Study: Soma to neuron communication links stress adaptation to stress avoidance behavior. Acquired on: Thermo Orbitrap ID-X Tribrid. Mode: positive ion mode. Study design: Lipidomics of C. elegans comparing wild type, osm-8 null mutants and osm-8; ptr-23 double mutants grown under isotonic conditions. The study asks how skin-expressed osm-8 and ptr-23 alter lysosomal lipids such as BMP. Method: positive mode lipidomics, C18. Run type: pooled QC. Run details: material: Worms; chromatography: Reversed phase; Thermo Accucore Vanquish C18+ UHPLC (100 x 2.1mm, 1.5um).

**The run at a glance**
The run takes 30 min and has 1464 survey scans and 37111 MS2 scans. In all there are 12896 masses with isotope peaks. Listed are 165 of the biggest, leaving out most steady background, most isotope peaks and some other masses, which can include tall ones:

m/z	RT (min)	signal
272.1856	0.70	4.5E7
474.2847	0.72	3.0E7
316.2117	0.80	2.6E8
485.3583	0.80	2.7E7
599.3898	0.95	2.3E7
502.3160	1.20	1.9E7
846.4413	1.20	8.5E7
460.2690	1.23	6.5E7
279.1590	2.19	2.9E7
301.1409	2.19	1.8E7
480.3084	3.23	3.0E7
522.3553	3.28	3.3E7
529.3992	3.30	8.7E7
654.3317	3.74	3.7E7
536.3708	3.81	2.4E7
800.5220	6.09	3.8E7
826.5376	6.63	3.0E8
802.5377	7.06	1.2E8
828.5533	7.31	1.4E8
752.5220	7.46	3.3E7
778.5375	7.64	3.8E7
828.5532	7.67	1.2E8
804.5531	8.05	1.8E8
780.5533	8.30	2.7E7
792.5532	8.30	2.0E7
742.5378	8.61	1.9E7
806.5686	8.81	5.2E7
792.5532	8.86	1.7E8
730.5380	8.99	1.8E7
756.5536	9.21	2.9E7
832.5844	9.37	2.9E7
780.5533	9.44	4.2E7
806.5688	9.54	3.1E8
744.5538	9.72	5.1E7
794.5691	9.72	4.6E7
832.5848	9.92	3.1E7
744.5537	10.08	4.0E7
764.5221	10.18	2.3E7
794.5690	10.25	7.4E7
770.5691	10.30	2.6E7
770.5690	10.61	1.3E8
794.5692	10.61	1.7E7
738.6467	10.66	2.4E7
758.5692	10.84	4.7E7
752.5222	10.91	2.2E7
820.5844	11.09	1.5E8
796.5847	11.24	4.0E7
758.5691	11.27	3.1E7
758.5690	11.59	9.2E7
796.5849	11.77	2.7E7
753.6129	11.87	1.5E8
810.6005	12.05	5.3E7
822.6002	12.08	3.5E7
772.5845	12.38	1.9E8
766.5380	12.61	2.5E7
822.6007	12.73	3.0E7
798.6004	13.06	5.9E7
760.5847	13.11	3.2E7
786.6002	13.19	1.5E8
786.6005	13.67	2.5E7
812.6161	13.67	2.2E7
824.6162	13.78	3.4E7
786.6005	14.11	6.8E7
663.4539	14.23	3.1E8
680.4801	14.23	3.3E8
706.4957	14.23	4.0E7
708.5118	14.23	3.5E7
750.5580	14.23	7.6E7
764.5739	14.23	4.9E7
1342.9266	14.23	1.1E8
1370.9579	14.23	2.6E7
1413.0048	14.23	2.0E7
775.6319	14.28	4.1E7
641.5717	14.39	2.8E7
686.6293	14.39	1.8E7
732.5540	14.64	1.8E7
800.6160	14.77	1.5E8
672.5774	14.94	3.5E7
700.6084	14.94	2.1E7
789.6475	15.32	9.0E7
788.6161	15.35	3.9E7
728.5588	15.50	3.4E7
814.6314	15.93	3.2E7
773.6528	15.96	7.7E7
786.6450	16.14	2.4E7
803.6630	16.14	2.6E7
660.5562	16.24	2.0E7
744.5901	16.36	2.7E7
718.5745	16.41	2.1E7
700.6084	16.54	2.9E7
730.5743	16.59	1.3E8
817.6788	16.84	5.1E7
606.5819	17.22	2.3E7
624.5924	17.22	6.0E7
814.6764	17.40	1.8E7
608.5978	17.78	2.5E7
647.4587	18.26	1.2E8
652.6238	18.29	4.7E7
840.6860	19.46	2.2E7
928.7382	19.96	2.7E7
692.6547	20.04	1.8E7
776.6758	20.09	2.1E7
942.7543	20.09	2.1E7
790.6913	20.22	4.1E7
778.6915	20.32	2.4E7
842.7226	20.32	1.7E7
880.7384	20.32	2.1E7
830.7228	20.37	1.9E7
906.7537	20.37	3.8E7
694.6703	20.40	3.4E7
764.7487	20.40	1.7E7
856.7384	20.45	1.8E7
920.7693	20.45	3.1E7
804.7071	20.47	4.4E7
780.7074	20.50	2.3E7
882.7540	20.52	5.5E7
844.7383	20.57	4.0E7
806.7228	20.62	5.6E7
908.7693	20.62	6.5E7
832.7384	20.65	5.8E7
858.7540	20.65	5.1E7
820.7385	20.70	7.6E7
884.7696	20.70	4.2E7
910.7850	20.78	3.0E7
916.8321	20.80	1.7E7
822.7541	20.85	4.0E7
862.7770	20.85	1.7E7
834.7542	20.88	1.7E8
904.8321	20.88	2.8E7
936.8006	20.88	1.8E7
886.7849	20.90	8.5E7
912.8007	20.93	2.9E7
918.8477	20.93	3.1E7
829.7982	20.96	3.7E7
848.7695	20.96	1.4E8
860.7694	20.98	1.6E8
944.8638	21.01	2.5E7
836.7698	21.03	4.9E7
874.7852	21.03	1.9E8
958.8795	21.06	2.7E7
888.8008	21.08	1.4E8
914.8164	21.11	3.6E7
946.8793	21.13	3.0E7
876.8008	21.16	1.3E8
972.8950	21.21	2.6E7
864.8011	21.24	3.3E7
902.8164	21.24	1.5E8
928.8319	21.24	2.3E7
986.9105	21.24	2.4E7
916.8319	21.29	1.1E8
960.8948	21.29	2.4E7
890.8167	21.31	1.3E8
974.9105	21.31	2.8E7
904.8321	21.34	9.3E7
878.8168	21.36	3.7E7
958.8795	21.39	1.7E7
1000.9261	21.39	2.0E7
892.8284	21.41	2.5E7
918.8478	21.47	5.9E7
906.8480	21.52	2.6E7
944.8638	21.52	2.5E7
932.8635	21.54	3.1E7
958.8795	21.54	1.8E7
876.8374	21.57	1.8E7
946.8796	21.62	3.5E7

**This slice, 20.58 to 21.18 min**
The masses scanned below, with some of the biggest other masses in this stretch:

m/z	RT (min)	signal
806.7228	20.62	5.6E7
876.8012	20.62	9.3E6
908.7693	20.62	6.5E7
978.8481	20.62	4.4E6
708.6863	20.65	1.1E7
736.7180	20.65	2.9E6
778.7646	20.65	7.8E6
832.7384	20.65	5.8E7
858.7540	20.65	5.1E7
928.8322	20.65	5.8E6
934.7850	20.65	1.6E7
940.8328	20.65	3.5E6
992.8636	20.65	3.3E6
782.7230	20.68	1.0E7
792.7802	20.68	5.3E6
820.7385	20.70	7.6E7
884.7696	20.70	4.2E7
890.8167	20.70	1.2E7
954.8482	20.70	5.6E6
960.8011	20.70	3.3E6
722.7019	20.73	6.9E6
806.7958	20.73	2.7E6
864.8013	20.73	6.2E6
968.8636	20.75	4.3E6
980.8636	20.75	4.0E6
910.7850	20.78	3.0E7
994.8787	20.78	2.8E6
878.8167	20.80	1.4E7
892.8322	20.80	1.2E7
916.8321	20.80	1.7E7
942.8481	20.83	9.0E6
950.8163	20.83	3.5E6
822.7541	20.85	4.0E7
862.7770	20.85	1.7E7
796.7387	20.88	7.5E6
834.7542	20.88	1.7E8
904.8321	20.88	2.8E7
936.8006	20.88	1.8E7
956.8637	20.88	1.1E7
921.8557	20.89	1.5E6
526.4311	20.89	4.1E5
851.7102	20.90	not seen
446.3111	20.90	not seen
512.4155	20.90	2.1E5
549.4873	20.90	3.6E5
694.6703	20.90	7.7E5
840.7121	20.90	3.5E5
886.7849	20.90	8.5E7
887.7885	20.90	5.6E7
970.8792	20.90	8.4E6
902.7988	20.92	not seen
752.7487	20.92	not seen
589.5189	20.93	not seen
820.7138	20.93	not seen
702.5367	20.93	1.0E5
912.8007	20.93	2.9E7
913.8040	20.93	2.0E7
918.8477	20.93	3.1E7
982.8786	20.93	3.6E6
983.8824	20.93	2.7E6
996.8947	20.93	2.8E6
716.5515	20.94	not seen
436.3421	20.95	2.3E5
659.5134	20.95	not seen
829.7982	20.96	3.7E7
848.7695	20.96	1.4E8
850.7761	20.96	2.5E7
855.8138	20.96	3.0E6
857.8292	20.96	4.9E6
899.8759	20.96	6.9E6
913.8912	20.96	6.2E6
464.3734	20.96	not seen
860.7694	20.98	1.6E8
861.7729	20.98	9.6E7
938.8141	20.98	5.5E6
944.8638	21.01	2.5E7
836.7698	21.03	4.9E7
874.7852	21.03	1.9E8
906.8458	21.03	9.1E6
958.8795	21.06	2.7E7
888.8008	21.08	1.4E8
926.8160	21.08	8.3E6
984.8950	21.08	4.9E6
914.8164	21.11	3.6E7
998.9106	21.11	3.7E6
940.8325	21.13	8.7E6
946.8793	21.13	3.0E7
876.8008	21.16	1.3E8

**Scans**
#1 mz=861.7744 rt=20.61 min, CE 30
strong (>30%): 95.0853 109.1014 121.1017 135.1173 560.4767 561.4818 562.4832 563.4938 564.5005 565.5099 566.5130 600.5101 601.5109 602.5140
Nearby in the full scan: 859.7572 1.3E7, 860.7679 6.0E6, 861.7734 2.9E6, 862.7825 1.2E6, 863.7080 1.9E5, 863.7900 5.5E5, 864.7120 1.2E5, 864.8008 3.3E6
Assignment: Tentative composition C54H102NO6+. What was isolated is the M+1 isotope of that ion.

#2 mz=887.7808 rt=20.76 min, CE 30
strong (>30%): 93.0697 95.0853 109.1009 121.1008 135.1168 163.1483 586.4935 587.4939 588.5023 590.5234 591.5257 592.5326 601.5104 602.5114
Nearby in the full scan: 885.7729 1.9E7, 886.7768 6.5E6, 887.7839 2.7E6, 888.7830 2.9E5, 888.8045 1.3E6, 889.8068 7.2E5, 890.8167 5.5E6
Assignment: Composition C55H103N2O6+; not identified further. Another ion of the same compound would help confirm this.

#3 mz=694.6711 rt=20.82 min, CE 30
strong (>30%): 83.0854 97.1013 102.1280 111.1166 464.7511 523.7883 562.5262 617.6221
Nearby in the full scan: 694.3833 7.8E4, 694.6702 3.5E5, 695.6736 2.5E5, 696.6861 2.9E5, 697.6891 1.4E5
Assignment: Composition C44H88NO4+; not identified further. (p = 0.98).
Annotated peaks:
m/z 83.0854 C6H11+
m/z 97.1013 C7H13+
m/z 111.1166 C8H15+
m/z 617.6221 C42H81O2+ (loss of C2H7NO2)

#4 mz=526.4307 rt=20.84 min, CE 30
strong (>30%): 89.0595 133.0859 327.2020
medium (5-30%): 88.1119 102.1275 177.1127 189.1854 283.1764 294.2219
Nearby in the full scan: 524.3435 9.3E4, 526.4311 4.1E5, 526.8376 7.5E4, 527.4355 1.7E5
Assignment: C27H60NO8+; most likely C27H56O8 as [M+NH4]+. No structure assigned. (p = 0.97). Likely class: Organooxygen compounds.
Possible structures for C27H56O8 [M+NH4]+ (probability):
19% CCCCCCCCCCCCCOCCOCCOCCOCCOCCOCCOCCO
10% CCCCCCCCCCCC(C)OCCOCCOCCOCCOCCOCCOCCO (in silico)
71% not listed
Annotated peaks:
m/z 189.1854 C11H25O2+

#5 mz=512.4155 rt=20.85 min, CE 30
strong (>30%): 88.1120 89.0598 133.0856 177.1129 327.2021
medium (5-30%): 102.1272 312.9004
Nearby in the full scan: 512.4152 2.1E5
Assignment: Composition C26H58NO8+; not identified further. (p = 0.99). Likely class: Organooxygen compounds.
Annotated peaks:
m/z 89.0598 C4H9O2+
m/z 133.0856 C6H13O3+

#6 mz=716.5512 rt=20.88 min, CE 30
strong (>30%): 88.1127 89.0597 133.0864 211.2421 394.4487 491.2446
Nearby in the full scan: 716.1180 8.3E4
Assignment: Tentative composition C36H78NO12+. (p = 0.69).
Annotated peaks:
m/z 89.0597 C4H9O2+
m/z 133.0864 C6H13O3+
m/z 211.2421 C15H31+

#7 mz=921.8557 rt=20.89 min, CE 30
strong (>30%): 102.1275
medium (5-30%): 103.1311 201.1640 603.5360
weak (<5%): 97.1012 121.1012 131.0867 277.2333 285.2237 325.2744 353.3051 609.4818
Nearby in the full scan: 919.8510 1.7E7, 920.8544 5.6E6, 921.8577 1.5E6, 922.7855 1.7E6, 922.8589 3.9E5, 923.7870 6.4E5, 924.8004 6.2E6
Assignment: Composition C57H113N2O6+; not identified further. Another ion of the same compound would help confirm this. (p = 0.91).
Annotated peaks:
m/z 102.1275 C6H16N+
m/z 121.1012 C9H13+
m/z 201.1640 C15H21+
m/z 353.3051 C22H41O3+

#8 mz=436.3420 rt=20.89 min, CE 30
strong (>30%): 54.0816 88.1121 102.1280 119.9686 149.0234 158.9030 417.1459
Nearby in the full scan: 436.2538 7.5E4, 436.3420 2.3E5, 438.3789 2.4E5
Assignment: Composition C26H46NO4+; not identified further. (p = 0.92).
Annotated peaks:
m/z 149.0234 C8H5O3+

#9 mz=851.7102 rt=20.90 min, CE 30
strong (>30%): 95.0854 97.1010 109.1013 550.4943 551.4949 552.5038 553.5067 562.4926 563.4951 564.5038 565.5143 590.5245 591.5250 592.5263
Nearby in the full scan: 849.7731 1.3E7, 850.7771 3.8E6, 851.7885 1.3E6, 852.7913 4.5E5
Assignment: Tentative composition C53H96NaO6+. A better scan would help confirm this.

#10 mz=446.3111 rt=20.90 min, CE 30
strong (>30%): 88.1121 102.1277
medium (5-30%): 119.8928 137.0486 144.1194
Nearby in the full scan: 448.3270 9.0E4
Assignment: Small ions: 102.1277 C6H16N+, 88.1121 C5H14N+. Tentative formulas, best first: C23H44NO7+ 0.33.

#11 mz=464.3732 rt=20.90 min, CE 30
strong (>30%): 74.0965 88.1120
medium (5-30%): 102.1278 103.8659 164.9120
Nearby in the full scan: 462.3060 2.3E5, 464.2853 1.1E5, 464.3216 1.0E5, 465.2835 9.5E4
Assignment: Composition C28H50NO4+; not identified further. (p = 0.94).
Annotated peaks:
m/z 74.0965 C4H12N+
m/z 88.1120 C5H14N+
m/z 102.1278 C6H16N+

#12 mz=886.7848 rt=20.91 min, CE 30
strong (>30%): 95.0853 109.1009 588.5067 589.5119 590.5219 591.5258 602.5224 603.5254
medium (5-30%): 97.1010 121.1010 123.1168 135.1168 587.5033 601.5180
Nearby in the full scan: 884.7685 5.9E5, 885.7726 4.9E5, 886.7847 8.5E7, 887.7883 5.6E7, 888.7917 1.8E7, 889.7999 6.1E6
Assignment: Composition C56H104NO6+; not identified further.

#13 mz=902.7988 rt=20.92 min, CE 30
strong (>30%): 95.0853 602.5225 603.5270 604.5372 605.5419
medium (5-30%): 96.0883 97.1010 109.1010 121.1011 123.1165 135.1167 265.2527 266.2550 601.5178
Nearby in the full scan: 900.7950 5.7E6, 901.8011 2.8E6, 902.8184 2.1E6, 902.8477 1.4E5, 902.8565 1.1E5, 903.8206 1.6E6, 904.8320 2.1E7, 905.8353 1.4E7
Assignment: Small ions: 135.1167 C10H15+, 123.1165 C9H15+, 121.1011 C9H13+, 109.1010 C8H13+, 97.1010 C7H13+, 95.0853 C7H11+.

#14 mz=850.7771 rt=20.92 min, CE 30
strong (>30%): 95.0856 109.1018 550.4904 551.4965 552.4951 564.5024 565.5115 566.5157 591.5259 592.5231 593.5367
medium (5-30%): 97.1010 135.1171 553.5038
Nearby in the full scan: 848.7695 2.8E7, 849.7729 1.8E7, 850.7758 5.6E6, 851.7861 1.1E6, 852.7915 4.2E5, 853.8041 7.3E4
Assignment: Composition C53H102NO6+; not identified further. What was isolated is the M+2 isotope of that ion.

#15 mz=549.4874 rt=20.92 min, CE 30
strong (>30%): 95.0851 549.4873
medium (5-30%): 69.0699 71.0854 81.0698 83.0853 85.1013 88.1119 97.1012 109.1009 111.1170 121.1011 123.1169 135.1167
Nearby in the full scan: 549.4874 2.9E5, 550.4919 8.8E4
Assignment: Composition C35H65O4+; not identified further. (p = 1.00). Likely class: Glycerolipids.
Annotated peaks:
m/z 69.0699 C5H9+
m/z 71.0854 C5H11+
m/z 81.0698 C6H9+
m/z 83.0853 C6H11+
m/z 85.1013 C6H13+
m/z 95.0851 C7H11+
m/z 97.1012 C7H13+
m/z 109.1009 C8H13+
m/z 111.1170 C8H15+
m/z 121.1011 C9H13+
m/z 123.1169 C9H15+
m/z 135.1167 C10H15+
m/z 549.4873 precursor

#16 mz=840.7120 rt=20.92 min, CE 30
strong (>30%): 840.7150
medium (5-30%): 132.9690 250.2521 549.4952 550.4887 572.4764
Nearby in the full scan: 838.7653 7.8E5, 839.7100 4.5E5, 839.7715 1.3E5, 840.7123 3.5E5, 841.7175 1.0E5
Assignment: Composition C52H96NaO6+; not identified further. What was isolated is the M+1 isotope of that ion.

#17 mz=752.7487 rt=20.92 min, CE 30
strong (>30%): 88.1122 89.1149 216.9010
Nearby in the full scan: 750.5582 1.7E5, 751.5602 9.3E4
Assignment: Tentative composition C48H98NO4+. (p = 0.85)

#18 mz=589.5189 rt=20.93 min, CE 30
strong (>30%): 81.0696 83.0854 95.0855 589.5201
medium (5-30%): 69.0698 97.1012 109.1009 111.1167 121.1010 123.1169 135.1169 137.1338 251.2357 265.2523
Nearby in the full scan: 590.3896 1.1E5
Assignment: C38H69O4+; most likely C38H70O5 as [M+H-H2O]+. No structure assigned. (p = 0.95). Likely class: Glycerolipids.
Annotated peaks:
m/z 69.0698 C5H9+
m/z 81.0696 C6H9+
m/z 83.0854 C6H11+
m/z 95.0855 C7H11+
m/z 97.1012 C7H13+
m/z 109.1009 C8H13+
m/z 111.1167 C8H15+
m/z 121.1010 C9H13+
m/z 123.1169 C9H15+
m/z 135.1169 C10H15+
m/z 251.2357 C17H31O+
m/z 265.2523 C18H33O+
m/z 589.5201 precursor

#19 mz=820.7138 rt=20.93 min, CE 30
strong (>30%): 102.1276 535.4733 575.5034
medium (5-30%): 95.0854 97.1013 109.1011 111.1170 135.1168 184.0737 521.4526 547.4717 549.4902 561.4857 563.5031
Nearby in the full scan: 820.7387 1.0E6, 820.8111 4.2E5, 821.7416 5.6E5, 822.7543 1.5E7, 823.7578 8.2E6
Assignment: Small ions: 135.1168 C10H15+, 111.1170 C8H15+, 109.1011 C8H13+, 102.1276 C6H16N+, 97.1013 C7H13+, 95.0854 C7H11+.

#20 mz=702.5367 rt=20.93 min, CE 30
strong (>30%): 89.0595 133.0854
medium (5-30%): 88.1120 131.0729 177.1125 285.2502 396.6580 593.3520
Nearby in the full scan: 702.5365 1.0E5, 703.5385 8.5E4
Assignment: Tentative composition C35H76NO12+. (p = 0.58).
Possible structures for C35H72O12 [M+NH4]+ (probability):
41% CCCCCCCCCCCCCOCCOCCOCCOCCOCCOCCOCCOCCOCCOCCOCCO
59% not listed
Annotated peaks:
m/z 89.0595 C4H9O2+
m/z 133.0854 C6H13O3+
m/z 177.1125 C8H17O4+

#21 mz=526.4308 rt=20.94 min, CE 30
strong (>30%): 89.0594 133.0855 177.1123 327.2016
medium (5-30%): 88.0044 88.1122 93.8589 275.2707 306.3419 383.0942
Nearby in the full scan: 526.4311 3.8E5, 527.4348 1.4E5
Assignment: C27H60NO8+; most likely C27H56O8 as [M+NH4]+. No structure assigned. (p = 0.96). Likely class: Organooxygen compounds.
Possible structures for C27H56O8 [M+NH4]+ (probability):
19% CCCCCCCCCCCCCOCCOCCOCCOCCOCCOCCOCCO
10% CCCCCCCCCCCC(C)OCCOCCOCCOCCOCCOCCOCCO (in silico)
71% not listed
Annotated peaks:
m/z 327.2016 C14H31O8+

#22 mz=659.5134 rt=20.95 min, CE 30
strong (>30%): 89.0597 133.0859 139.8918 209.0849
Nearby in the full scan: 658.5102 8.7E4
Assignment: C33H72NO11+; most likely C33H68O11 as [M+NH4]+. No structure assigned. (p = 0.87) Likely class: Organooxygen compounds. What was isolated is the M+1 isotope of that ion.

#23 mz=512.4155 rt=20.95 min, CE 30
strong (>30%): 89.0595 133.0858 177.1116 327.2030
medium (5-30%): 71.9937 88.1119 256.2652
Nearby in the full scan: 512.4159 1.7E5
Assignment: C26H58NO8+; most likely C26H54O8 as [M+NH4]+. No structure assigned. (p = 0.95). Likely class: Organooxygen compounds.
Annotated peaks:
m/z 89.0595 C4H9O2+
m/z 133.0858 C6H13O3+
m/z 177.1116 C8H17O4+

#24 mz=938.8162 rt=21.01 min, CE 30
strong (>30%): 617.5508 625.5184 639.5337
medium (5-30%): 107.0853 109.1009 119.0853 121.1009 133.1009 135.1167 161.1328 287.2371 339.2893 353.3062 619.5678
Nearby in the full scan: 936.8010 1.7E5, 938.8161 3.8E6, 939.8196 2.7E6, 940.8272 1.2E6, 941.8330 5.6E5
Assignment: Composition C60H108NO6+; not identified further. (p = 1.00). Likely class: Glycerolipids.
Annotated peaks:
m/z 107.0853 C8H11+
m/z 109.1009 C8H13+
m/z 119.0853 C9H11+
m/z 121.1009 C9H13+
m/z 133.1009 C10H13+
m/z 135.1167 C10H15+
m/z 161.1328 C12H17+
m/z 287.2371 C20H31O+
m/z 339.2893 C21H39O3+
m/z 353.3062 C25H39N+•
m/z 617.5508 C40H73O4+
m/z 619.5678 C43H73NO+•
m/z 625.5184 C41H69O4+
m/z 639.5337 C42H71O4+

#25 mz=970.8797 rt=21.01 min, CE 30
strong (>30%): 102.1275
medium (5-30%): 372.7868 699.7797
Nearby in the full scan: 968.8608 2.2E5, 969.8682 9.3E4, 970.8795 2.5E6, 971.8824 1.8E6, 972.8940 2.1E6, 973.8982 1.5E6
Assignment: Tentative composition C62H116NO6+. (p = 0.87) Likely class: Glycerolipids.

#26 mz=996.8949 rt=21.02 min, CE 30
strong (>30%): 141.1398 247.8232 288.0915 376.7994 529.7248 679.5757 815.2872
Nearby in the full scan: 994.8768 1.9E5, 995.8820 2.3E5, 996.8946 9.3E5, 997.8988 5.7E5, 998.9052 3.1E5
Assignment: Tentative composition C64H118NO6+. Much of the strong signal is not assigned to this ion.

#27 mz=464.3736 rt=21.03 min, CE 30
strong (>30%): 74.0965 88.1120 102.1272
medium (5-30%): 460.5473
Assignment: Composition C28H50NO4+; not identified further. (p = 0.92).
Annotated peaks:
m/z 74.0965 C4H12N+
m/z 88.1120 C5H14N+
m/z 102.1272 C6H16N+

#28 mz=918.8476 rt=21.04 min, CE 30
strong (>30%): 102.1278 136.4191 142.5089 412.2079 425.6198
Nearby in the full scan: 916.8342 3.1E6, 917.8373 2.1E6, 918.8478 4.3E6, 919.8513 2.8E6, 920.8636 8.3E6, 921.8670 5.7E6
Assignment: Composition C58H112NO6+; not identified further. A better scan would help confirm this. Much of the strong signal is not assigned to this ion.

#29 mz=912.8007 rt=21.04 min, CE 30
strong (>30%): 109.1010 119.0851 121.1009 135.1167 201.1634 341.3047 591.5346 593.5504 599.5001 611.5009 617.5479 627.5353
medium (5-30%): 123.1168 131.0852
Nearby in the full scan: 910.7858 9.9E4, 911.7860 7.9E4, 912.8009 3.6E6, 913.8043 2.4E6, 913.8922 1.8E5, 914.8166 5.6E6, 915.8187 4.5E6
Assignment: Tentative composition C58H106NO6+.
Annotated peaks:
m/z 109.1010 C8H13+
m/z 119.0851 C9H11+
m/z 121.1009 C9H13+
m/z 123.1168 C9H15+
m/z 131.0852 C10H11+
m/z 135.1167 C10H15+
m/z 201.1634 C15H21+
m/z 341.3047 C21H41O3+
m/z 591.5346 C38H71O4+
m/z 593.5504 C38H73O4+
m/z 611.5009 C40H67O4+
m/z 617.5479 C40H73O4+
m/z 627.5353 C41H71O4+

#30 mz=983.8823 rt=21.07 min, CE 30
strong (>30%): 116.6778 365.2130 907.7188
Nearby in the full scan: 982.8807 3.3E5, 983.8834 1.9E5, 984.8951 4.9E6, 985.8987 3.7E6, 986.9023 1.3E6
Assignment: Tentative composition C63H116NO6+. What was isolated is the M+1 isotope of that ion.

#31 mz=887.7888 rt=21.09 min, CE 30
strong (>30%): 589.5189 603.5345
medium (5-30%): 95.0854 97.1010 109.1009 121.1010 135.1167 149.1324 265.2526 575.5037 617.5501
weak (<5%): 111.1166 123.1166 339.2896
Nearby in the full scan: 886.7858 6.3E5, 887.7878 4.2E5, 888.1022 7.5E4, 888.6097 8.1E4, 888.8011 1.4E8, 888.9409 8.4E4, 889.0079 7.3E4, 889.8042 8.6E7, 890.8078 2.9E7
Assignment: Tentative composition C56H104NO6+.

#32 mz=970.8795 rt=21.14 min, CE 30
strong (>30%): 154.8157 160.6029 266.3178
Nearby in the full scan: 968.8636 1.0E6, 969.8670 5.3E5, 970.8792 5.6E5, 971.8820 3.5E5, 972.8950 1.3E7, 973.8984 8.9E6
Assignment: Tentative composition C62H116NO6+. A better scan would help confirm this. Much of the strong signal is not assigned to this ion.

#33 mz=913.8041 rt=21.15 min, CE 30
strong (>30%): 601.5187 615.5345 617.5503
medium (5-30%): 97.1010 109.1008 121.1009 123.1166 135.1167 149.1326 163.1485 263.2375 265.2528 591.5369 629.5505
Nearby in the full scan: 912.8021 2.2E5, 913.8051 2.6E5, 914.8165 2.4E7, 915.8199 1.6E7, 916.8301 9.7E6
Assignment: Tentative composition C58H106NO6+.

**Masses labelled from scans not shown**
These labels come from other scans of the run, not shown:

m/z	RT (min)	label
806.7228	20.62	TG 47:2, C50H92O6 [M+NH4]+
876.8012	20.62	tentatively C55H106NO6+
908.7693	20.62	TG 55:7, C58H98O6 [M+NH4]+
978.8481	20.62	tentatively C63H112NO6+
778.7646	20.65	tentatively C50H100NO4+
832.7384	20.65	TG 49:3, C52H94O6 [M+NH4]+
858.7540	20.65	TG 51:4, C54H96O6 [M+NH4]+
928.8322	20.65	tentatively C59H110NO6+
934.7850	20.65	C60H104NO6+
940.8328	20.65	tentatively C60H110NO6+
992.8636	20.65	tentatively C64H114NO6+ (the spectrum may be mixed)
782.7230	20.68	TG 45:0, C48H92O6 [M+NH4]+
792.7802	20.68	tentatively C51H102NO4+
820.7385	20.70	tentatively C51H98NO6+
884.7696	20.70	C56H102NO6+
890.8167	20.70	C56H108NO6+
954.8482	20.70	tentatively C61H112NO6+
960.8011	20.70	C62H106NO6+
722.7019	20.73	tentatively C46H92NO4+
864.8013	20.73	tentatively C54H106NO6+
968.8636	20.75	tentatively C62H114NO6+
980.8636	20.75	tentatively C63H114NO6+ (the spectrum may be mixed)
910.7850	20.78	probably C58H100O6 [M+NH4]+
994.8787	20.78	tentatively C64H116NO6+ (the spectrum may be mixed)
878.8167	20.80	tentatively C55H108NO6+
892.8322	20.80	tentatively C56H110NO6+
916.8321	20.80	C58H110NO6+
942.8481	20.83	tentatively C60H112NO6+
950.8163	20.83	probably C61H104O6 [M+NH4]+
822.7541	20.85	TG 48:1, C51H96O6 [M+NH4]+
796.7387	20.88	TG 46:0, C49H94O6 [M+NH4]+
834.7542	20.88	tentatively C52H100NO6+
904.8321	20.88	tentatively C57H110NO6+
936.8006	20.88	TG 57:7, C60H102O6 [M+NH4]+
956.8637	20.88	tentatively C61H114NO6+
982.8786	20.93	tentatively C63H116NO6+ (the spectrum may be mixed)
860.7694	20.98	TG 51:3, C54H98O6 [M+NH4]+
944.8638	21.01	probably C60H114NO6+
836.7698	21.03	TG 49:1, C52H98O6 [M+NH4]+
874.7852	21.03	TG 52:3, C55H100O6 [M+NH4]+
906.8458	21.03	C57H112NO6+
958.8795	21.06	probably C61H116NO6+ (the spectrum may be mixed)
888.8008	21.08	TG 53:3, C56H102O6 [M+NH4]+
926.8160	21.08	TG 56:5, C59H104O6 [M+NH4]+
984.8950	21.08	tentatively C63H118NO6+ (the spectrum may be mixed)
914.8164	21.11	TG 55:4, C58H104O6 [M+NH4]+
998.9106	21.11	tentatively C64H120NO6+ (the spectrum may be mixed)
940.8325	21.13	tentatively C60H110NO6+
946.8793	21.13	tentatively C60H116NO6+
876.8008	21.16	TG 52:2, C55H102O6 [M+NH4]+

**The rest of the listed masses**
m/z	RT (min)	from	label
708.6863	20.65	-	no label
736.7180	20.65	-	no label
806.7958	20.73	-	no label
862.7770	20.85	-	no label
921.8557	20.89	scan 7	probably C57H113N2O6+
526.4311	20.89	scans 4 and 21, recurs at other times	probably C27H56O8 [M+NH4]+ (perhaps background, or a peak's tail)
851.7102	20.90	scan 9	tentatively C53H96NaO6+ (not in the survey scan, so doubtful)
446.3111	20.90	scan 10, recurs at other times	no label (perhaps background, or a peak's tail)
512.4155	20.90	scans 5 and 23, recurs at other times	probably C26H54O8 [M+NH4]+ (perhaps background, or a peak's tail)
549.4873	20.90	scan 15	C35H65O4+
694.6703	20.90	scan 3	C44H88NO4+
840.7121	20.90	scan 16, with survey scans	probably an isotope peak of 839.7095
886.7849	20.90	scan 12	probably C56H104NO6+
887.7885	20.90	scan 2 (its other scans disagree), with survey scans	probably an isotope peak of 886.7849, and not the ion that its scan alone suggests
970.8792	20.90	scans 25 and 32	tentatively C62H116NO6+
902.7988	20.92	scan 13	no label
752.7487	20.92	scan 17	tentatively C48H98NO4+ (not in the survey scan, so doubtful)
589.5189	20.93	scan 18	probably C38H70O5 [M+H-H2O]+ (not in the survey scan, so doubtful)
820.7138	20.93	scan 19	no label
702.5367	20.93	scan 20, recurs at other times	tentatively C35H76NO12+ (perhaps background, or a peak's tail)
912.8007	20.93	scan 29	tentatively C58H106NO6+
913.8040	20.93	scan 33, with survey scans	probably an isotope peak of 912.8007
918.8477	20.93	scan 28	probably C58H112NO6+ (the spectrum may be mixed)
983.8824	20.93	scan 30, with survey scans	probably an isotope peak of 982.8786
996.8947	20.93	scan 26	tentatively C64H118NO6+ (the spectrum may be mixed)
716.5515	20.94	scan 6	tentatively C36H78NO12+ (not in the survey scan, so doubtful)
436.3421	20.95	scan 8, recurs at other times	C26H46NO4+ (perhaps background, or a peak's tail)
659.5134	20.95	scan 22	perhaps an isotope peak of C33H72NO11+ (not in the survey scan, so doubtful)
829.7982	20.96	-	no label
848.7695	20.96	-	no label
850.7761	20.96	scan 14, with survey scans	probably an isotope peak of 848.7695
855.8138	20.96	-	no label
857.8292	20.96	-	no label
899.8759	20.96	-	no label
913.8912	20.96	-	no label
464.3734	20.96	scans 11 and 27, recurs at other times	C28H50NO4+ (not in the survey scan, so doubtful) (perhaps background, or a peak's tail)
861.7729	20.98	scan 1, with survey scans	probably an isotope peak of 860.7694
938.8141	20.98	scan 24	C60H108NO6+